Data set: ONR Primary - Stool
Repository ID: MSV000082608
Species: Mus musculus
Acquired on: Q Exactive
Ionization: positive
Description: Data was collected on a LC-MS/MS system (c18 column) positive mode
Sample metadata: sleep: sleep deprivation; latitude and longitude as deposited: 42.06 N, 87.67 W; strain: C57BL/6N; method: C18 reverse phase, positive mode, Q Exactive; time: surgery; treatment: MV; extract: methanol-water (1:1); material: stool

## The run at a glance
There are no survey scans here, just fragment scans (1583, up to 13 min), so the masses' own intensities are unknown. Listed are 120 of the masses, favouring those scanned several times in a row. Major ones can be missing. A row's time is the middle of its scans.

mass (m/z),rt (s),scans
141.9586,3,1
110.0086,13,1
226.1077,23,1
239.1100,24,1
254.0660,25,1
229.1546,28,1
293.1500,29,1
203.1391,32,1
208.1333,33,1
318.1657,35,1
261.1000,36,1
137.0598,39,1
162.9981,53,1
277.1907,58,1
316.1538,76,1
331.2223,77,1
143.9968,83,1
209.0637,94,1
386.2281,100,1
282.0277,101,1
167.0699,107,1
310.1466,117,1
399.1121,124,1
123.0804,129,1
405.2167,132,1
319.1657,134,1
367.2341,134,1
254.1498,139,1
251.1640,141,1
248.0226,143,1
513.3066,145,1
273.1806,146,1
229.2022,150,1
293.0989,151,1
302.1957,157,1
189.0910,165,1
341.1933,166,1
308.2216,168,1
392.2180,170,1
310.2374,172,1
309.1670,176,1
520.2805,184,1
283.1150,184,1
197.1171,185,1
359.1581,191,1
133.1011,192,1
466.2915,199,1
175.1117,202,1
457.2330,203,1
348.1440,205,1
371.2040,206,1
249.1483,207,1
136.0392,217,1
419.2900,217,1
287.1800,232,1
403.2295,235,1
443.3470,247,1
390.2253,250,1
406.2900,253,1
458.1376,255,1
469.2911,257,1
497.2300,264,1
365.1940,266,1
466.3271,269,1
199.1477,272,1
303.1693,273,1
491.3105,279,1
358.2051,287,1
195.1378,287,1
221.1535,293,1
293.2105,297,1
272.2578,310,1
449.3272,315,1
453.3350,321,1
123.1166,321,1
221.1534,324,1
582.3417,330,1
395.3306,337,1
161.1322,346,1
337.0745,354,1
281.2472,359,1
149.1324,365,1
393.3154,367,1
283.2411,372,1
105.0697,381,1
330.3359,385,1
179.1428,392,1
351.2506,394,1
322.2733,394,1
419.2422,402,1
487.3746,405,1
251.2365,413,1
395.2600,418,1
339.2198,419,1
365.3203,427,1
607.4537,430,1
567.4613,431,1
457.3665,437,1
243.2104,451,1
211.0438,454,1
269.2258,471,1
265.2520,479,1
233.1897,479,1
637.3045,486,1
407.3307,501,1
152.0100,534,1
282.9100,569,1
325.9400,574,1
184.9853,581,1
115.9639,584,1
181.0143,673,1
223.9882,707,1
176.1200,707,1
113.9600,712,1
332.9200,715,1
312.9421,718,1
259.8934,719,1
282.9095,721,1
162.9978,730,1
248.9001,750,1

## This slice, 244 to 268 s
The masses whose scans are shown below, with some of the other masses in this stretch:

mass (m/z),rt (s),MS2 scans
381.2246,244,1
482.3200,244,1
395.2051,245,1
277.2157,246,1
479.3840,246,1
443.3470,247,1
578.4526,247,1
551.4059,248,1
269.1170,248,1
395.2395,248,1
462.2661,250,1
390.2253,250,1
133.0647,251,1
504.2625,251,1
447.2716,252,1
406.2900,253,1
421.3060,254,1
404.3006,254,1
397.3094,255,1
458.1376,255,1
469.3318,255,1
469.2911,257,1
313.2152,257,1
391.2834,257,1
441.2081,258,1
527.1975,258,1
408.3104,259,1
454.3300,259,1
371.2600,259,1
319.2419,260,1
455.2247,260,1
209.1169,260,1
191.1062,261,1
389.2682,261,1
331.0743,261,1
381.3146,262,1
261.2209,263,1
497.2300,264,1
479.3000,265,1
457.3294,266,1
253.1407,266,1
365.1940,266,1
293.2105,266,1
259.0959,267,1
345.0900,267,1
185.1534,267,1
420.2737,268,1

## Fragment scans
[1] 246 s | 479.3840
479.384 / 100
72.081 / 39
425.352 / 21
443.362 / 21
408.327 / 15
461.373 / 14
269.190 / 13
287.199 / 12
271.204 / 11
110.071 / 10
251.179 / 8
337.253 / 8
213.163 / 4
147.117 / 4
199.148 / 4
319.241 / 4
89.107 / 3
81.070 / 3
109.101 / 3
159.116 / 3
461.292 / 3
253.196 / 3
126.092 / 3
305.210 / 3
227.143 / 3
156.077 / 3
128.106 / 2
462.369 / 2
Likely Putrescine-CA, CC(CCC(=O)NCCCCN)C1CCC2C3C(O)CC4CC(O)CCC4(C)C3CC(O)C12C or a close isomer (C28H50N2O4, [M+H]+). Estimated probability 0.86. Likely class: Steroids and steroid derivatives.
Chance of each structure for C28H50N2O4 [M+H]+:
- Putrescine-CA, CC(CCC(=O)NCCCCN)C1CCC2C3C(O)CC4CC(O)CCC4(C)C3CC(O)C12C, p=0.23
- CC(CCC(=O)NCCCCN)C1C(O)CC2C3C(O)CC4CC(O)CCC4(C)C3CCC21C (in silico), p=0.06
- not listed, p=0.71
Assigned peaks:
- 72.081: C4H10N+
- 81.070: C6H9+
- 89.107: C4H13N2+
- 109.101: C8H13+
- 126.092: C7H12NO+
- 128.106: C7H14NO+
- 147.117: C11H15+
- 159.116: C12H15+
- 199.148: C15H19+
- 213.163: C16H21+
- 227.143: C16H19O+
- 251.179: C19H23+
- 253.196: C19H25+
- 305.210: C19H29O3+
- 408.327: C28H42NO+
- 425.352: C28H45N2O+ loss of 3 H2O
- 443.362: C28H47N2O2+ loss of 2 H2O
- 461.373: C28H49N2O3+ loss of H2O
- 479.384: C28H51N2O4+ (precursor)

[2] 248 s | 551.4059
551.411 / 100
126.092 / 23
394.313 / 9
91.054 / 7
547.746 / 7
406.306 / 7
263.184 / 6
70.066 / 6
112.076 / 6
Small ions: 126.092 C7H12NO+, 112.076 C6H10NO+, 91.054 C7H7+, 70.066 C4H8N+. Possible markers: 91.054 (benzyl or tropylium), 70.066 (proline immonium). No formula scored well. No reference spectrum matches.

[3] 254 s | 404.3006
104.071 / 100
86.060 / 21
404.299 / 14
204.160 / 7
A weak lead: CAR 14:0;O2, C21H41NO6, [M+H]+. This scan alone may not settle the call. Estimated probability 0.52.
Assigned peaks:
- 86.060: C4H8NO+
- 104.071: C4H10NO2+
- 204.160: C10H22NO3+
- 404.299: C21H42NO6+ (precursor)

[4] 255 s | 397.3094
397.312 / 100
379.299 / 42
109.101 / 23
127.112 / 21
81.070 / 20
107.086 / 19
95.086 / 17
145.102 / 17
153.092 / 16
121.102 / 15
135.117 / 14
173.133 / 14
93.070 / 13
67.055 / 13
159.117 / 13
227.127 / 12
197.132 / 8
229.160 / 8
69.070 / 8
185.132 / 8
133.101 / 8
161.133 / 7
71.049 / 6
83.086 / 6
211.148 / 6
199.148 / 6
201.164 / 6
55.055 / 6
Losses from the precursor: H2O to 379.299. Small ions: 173.133 C13H17+, 161.133 C12H17+, 159.117 C12H15+, 153.092 C9H13O2+, 145.102 C11H13+, 135.117 C10H15+, 133.101 C10H13+, 127.112 C8H15O+, 121.102 C9H13+, 109.101 C8H13+, 107.086 C8H11+, 95.086 C7H11+, 93.070 C7H9+, 83.086 C6H11+, 81.070 C6H9+, 71.049 C4H7O+, 69.070 C5H9+, 67.055 C5H7+, 55.055 C4H7+. No formula scored well. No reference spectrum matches.

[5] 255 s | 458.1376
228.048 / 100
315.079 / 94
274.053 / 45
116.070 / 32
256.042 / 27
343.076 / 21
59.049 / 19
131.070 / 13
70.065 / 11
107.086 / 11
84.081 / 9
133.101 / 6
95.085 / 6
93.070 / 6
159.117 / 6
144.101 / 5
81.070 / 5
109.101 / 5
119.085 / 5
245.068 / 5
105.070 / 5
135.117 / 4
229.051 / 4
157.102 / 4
Best ion formula, uncertain: C22H24N3O6S+. Estimated probability 0.65. Likely class: Carboxylic acids and derivatives.
Chance of each structure for C22H23N3O6S [M+H]+:
- O=C(NC(CO)C(=O)N1CCCC1C(=O)O)C1CSC(c2ccc3ccccc3c2O)=N1 (in silico), p=0.16
- not listed, p=0.84
Assigned peaks:
- 59.049: C3H7O+
- 70.065: C4H8N+
- 81.070: C6H9+
- 84.081: C5H10N+
- 93.070: C7H9+
- 95.085: C7H11+
- 105.070: C8H9+
- 107.086: C8H11+
- 109.101: C8H13+
- 116.070: C5H10NO2+
- 119.085: C9H11+
- 131.070: C6H11O3+
- 133.101: C10H13+
- 135.117: C10H15+
- 144.101: C7H14NO2+
- 159.117: C12H15+
- 228.048: C13H10NOS+
- 256.042: C14H10NO2S+
- 274.053: C14H12NO3S+
- 315.079: C16H15N2O3S+
- 343.076: C17H15N2O4S+

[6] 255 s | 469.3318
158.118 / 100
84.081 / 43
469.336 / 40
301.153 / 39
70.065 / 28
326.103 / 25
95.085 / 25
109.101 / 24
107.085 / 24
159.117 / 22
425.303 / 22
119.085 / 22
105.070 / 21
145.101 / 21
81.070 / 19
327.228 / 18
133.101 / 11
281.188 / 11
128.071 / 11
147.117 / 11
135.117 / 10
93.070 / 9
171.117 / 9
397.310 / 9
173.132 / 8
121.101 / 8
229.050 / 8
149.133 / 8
Small ions: 173.132 C13H17+, 171.117 C13H15+, 159.117 C12H15+, 158.118 C8H16NO2+, 149.133 C11H17+, 147.117 C11H15+, 145.101 C11H13+, 135.117 C10H15+, 133.101 C10H13+, 128.071 C6H10NO2+, 121.101 C9H13+, 119.085 C9H11+, 109.101 C8H13+, 107.085 C8H11+, 105.070 C8H9+, 95.085 C7H11+, 93.070 C7H9+, 84.081 C5H10N+, 81.070 C6H9+, 70.065 C4H8N+. Possible markers: 84.081 (lysine or pipecolate immonium), 70.065 (proline immonium). No formula scored well. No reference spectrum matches.

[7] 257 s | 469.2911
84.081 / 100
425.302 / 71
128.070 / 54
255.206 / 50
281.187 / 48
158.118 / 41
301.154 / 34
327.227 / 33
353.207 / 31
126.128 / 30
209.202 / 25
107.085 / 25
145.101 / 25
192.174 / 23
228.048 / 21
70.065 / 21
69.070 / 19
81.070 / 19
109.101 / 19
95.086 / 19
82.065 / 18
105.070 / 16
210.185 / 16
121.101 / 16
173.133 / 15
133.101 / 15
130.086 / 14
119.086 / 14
Losses from the precursor: CO2 to 425.302. Small ions: 173.133 C13H17+, 158.118 C8H16NO2+, 145.101 C11H13+, 133.101 C10H13+, 130.086 C6H12NO2+, 128.070 C6H10NO2+, 126.128 C8H16N+, 121.101 C9H13+, 119.086 C9H11+, 109.101 C8H13+, 107.085 C8H11+, 105.070 C8H9+, 95.086 C7H11+, 84.081 C5H10N+, 82.065 C5H8N+, 81.070 C6H9+, 70.065 C4H8N+, 69.070 C5H9+. Possible markers: 84.081 (lysine or pipecolate immonium), 70.065 (proline immonium). Formula candidates: C24H41N2O7+ 0.20. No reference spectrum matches.

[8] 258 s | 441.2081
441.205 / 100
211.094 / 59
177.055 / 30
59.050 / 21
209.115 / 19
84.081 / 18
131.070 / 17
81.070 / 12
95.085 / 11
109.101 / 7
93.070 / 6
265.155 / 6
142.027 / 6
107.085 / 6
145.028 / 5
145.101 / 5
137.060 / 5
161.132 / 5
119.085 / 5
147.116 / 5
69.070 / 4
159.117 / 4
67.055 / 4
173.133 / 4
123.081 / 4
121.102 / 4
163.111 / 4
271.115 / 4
Small ions: 161.132 C12H17+, 159.117 C12H15+, 147.116 C11H15+, 145.101 C11H13+, 131.070 C6H11O3+, 123.081 C8H11O+, 121.102 C9H13+, 119.085 C9H11+, 109.101 C8H13+, 107.085 C8H11+, 95.085 C7H11+, 93.070 C7H9+, 84.081 C5H10N+, 81.070 C6H9+, 69.070 C5H9+, 67.055 C5H7+, 59.050 C3H7O+. Possible markers: 84.081 (lysine or pipecolate immonium). No formula scored well. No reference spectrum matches.

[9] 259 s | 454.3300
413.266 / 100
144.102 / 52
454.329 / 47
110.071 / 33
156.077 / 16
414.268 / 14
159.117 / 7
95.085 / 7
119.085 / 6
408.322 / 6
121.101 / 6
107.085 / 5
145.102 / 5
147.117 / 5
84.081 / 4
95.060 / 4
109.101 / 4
Small ions: 159.117 C12H15+, 144.102 C7H14NO2+, 121.101 C9H13+, 119.085 C9H11+, 110.071 C5H8N3+, 107.085 C8H11+, 95.085 C7H11+. Possible markers: 110.071 (histidine immonium). No formula scored well. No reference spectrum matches.

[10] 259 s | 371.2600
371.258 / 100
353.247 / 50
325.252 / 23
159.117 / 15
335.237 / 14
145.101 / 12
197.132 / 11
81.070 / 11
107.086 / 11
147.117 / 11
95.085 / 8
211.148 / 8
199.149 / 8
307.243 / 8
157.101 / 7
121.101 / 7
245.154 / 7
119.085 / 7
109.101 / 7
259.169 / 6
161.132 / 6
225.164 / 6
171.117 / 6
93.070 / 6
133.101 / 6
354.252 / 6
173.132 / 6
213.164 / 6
Likely formula C24H38O5 ([M+H-2H2O]+, ion C24H35O3+). Estimated probability 0.77. Likely class: Steroids and steroid derivatives.
Chance of each structure for C24H38O5 [M+H-2H2O]+:
- CC(CCC(=O)O)C1CCC2C3C(=CC(O)C12C)C1(C)CCC(O)CC1CC3O, p=0.12
- CC(CCC(=O)O)C1CCC2C3C(=O)C(O)C4CC(O)CCC4(C)C3CCC12C, p=0.10
- CC(CCC(=O)O)C1CCC2C3C(O)C=C4CC(O)CCC4(C)C3C(O)CC12C, p=0.03
- not listed, p=0.75
Assigned peaks:
- 81.070: C6H9+
- 93.070: C7H9+
- 95.085: C7H11+
- 107.086: C8H11+
- 109.101: C8H13+
- 119.085: C9H11+
- 121.101: C9H13+
- 133.101: C10H13+
- 145.101: C11H13+
- 147.117: C11H15+
- 157.101: C12H13+
- 159.117: C12H15+
- 161.132: C12H17+
- 171.117: C13H15+
- 173.132: C13H17+
- 197.132: C15H17+
- 199.149: C15H19+
- 211.148: C16H19+
- 213.164: C16H21+
- 225.164: C17H21+
- 245.154: C16H21O2+
- 259.169: C17H23O2+
- 307.243: C23H31+ loss of CH2O2 + H2O
- 325.252: C23H33O+ loss of CH2O2
- 335.237: C24H31O+ loss of 2 H2O
- 353.247: C24H33O2+ loss of H2O
- 371.258: C24H35O3+ (precursor)

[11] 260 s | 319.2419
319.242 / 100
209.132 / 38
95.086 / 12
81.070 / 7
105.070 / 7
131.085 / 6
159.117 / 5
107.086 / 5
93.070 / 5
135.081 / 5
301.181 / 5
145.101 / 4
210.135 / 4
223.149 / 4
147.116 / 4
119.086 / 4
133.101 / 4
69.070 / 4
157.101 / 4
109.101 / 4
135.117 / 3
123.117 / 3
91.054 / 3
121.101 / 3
Best ion formula, uncertain: C24H31+. This scan alone may not settle the call. Estimated probability 0.69.
Assigned peaks:
- 69.070: C5H9+
- 81.070: C6H9+
- 91.054: C7H7+
- 93.070: C7H9+
- 95.086: C7H11+
- 105.070: C8H9+
- 107.086: C8H11+
- 109.101: C8H13+
- 119.086: C9H11+
- 121.101: C9H13+
- 123.117: C9H15+
- 131.085: C10H11+
- 133.101: C10H13+
- 135.117: C10H15+
- 145.101: C11H13+
- 147.116: C11H15+
- 157.101: C12H13+
- 159.117: C12H15+
- 209.132: C16H17+
- 223.149: C17H19+ loss of C7H12
- 319.242: C24H31+ (precursor)

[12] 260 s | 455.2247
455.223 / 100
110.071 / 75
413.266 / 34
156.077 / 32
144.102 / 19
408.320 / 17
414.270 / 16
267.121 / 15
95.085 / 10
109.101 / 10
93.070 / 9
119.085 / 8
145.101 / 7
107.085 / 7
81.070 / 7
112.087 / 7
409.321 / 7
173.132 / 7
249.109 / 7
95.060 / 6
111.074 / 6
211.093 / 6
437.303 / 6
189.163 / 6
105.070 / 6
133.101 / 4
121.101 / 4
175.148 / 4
Small ions: 173.132 C13H17+, 156.077 C6H10N3O2+, 145.101 C11H13+, 144.102 C7H14NO2+, 133.101 C10H13+, 121.101 C9H13+, 119.085 C9H11+, 112.087 C5H10N3+, 110.071 C5H8N3+, 109.101 C8H13+, 107.085 C8H11+, 105.070 C8H9+, 95.085 C7H11+, 95.060 C5H7N2+, 93.070 C7H9+, 81.070 C6H9+. Possible markers: 110.071 (histidine immonium). No formula scored well. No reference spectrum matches.

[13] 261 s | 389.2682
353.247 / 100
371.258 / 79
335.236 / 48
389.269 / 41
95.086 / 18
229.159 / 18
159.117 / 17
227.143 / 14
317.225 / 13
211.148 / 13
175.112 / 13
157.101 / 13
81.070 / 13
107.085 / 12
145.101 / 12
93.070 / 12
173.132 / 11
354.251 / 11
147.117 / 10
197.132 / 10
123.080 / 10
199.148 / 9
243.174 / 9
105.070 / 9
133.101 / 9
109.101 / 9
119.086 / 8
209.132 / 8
Likely formula C24H40O6 ([M+H-2H2O]+, ion C24H37O4+). Estimated probability 0.83. Likely class: Steroids and steroid derivatives.
Chance of each structure:
- 3beta,7alpha,12alpha-Trihydroxychol-5-en-24-oic Acid, CC(CCC(=O)O)C1CCC2C3C(O)C=C4CC(O)CCC4(C)C3CC(O)C12C as [M+H-H2O]+, p=0.11
- CC(CCC(=O)O)C1CCC2C3C(O)C(O)C4CC(O)CCC4(C)C3CC(O)C12C as [M+H-2H2O]+, p=0.05
- CC(CCC(=O)O)C1CCC2C3C(=O)C(O)C4CC(O)CCC4(C)C3CCC12C as [M+H-H2O]+, p=0.04
- not listed, p=0.80
Assigned peaks:
- 81.070: C6H9+
- 93.070: C7H9+
- 95.086: C7H11+
- 105.070: C8H9+
- 107.085: C8H11+
- 109.101: C8H13+
- 119.086: C9H11+
- 123.080: C8H11O+
- 133.101: C10H13+
- 145.101: C11H13+
- 147.117: C11H15+
- 157.101: C12H13+
- 159.117: C12H15+
- 173.132: C13H17+
- 175.112: C12H15O+
- 197.132: C15H17+
- 199.148: C15H19+
- 209.132: C16H17+
- 211.148: C16H19+
- 227.143: C16H19O+
- 229.159: C16H21O+
- 243.174: C17H23O+
- 317.225: C24H29+
- 335.236: C24H31O+ loss of 3 H2O
- 353.247: C24H33O2+ loss of 2 H2O
- 371.258: C24H35O3+ loss of H2O
- 389.269: C24H37O4+ (precursor)

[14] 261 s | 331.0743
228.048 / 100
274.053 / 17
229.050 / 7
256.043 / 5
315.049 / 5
Best ion formula, uncertain: C16H15N2O4S+. Estimated probability 0.70. Likely class: Carboxylic acids and derivatives.
Chance of each structure for C16H14N2O4S [M+H]+:
- CC(C(=O)NCC(=O)O)c1ccc2oc(-c3cccs3)nc2c1 (in silico), p=0.12
- not listed, p=0.88
Assigned peaks:
- 228.048: C13H10NOS+
- 256.043: C14H10NO2S+ loss of C2H5NO2
- 274.053: C14H12NO3S+ loss of C2H3NO

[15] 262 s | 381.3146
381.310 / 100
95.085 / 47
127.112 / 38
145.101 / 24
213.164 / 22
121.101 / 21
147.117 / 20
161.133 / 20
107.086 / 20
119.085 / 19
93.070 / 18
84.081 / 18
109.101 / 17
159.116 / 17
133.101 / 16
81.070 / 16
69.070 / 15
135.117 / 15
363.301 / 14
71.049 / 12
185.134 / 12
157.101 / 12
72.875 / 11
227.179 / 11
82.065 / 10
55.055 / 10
Small ions: 161.133 C12H17+, 159.116 C12H15+, 157.101 C12H13+, 147.117 C11H15+, 145.101 C11H13+, 135.117 C10H15+, 133.101 C10H13+, 121.101 C9H13+, 119.085 C9H11+, 109.101 C8H13+, 107.086 C8H11+, 95.085 C7H11+, 93.070 C7H9+, 84.081 C5H10N+, 82.065 C5H8N+, 81.070 C6H9+, 71.049 C4H7O+, 69.070 C5H9+, 55.055 C4H7+. Possible markers: 84.081 (lysine or pipecolate immonium). No formula scored well. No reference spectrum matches.

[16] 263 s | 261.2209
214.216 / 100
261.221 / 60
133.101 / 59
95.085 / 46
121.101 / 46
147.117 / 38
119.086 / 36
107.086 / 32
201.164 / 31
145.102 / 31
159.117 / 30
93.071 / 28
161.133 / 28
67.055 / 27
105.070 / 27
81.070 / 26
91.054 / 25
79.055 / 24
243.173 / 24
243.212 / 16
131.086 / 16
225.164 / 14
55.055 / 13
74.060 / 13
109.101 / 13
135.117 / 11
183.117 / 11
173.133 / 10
Composition C18H29O+; not identified further. Estimated probability 1.00.
Assigned peaks:
- 55.055: C4H7+
- 67.055: C5H7+
- 79.055: C6H7+
- 81.070: C6H9+
- 91.054: C7H7+
- 93.071: C7H9+
- 95.085: C7H11+
- 105.070: C8H9+
- 107.086: C8H11+
- 109.101: C8H13+
- 119.086: C9H11+
- 121.101: C9H13+
- 131.086: C10H11+
- 133.101: C10H13+
- 135.117: C10H15+
- 145.102: C11H13+
- 147.117: C11H15+
- 159.117: C12H15+
- 161.133: C12H17+
- 173.133: C13H17+ loss of C5H12O
- 201.164: C15H21+ loss of C3H8O
- 243.212: C18H27+ loss of H2O
- 261.221: C18H29O+ (precursor)

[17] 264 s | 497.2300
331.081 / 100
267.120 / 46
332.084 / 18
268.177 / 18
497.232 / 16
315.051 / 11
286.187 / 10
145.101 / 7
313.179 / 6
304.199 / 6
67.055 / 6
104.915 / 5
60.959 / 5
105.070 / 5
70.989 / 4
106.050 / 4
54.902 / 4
Small ions: 145.101 C11H13+, 67.055 C5H7+. No formula scored well. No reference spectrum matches.

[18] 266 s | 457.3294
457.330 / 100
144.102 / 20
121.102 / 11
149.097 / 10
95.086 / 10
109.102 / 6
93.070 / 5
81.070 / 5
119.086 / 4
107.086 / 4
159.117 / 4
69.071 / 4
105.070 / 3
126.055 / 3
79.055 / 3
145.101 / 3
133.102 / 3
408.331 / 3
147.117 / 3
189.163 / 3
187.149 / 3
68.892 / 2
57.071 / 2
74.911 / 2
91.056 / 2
Composition C29H45O4+; not identified further. This scan alone may not settle the call. Estimated probability 0.93.
Assigned peaks:
- 57.071: C4H9+
- 69.071: C5H9+
- 79.055: C6H7+
- 81.070: C6H9+
- 93.070: C7H9+
- 95.086: C7H11+
- 105.070: C8H9+
- 107.086: C8H11+
- 109.102: C8H13+
- 119.086: C9H11+
- 121.102: C9H13+
- 133.102: C10H13+
- 145.101: C11H13+
- 147.117: C11H15+
- 149.097: C10H13O+
- 159.117: C12H15+
- 187.149: C14H19+
- 189.163: C14H21+
- 457.330: C29H45O4+ (precursor)

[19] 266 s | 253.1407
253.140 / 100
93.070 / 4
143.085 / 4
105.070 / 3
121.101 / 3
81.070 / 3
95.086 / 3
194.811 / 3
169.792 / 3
Best ion formula, uncertain: C12H22NaO4+. This scan alone may not settle the call. Estimated probability 0.69.
Chance of each structure for C12H22O4 [M+Na]+:
- Dodecanedioic acid, O=C(O)CCCCCCCCCCC(=O)O, p=0.34
- not listed, p=0.66
Assigned peaks:
- 81.070: C6H9+
- 93.070: C7H9+
- 95.086: C7H11+
- 105.070: C8H9+
- 121.101: C9H13+
- 143.085: C11H11+
- 253.140: C12H22NaO4+ (precursor)

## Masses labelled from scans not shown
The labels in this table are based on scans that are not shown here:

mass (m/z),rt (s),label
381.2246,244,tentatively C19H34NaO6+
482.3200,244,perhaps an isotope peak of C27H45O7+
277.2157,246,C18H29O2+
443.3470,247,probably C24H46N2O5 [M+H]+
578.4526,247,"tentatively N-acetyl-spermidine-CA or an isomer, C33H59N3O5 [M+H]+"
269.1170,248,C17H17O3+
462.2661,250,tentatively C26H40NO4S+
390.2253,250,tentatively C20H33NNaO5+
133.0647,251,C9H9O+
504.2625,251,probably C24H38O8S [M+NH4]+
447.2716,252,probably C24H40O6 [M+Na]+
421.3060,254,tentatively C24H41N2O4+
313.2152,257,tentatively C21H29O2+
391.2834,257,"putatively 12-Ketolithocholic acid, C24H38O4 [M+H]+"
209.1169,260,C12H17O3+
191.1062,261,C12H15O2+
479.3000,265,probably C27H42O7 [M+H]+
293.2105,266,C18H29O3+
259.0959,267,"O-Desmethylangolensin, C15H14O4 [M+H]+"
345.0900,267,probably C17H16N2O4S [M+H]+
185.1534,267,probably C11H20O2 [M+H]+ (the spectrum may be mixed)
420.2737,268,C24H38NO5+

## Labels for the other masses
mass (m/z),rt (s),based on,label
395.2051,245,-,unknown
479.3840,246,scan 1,"likely Putrescine-CA or an isomer, C28H50N2O4 [M+H]+"
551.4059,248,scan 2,unknown
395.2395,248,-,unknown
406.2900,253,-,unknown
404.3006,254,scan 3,"tentatively CAR 14:0;O2, C21H41NO6 [M+H]+"
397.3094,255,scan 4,unknown
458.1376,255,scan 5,tentatively C22H24N3O6S+
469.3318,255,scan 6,unknown
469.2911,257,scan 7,unknown
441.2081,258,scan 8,unknown
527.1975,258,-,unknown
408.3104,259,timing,probably [M+NH4]+ of the molecule that gives 391.2834 (putatively 12-Ketolithocholic acid)
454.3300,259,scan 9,unknown
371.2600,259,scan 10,probably C24H38O5 [M+H-2H2O]+
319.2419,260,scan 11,tentatively C24H31+
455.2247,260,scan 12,unknown
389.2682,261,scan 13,probably C24H40O6 [M+H-2H2O]+
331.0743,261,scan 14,tentatively C16H15N2O4S+
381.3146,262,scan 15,unknown
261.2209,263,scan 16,C18H29O+
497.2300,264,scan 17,unknown
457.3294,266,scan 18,probably C29H45O4+
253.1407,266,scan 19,tentatively C12H22NaO4+
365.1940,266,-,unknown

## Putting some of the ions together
- At 257 s, 2 masses probably come from one molecule, putatively 12-Ketolithocholic acid (C24H38O4): 391.2834 [M+H]+ and 408.3104 [M+NH4]+.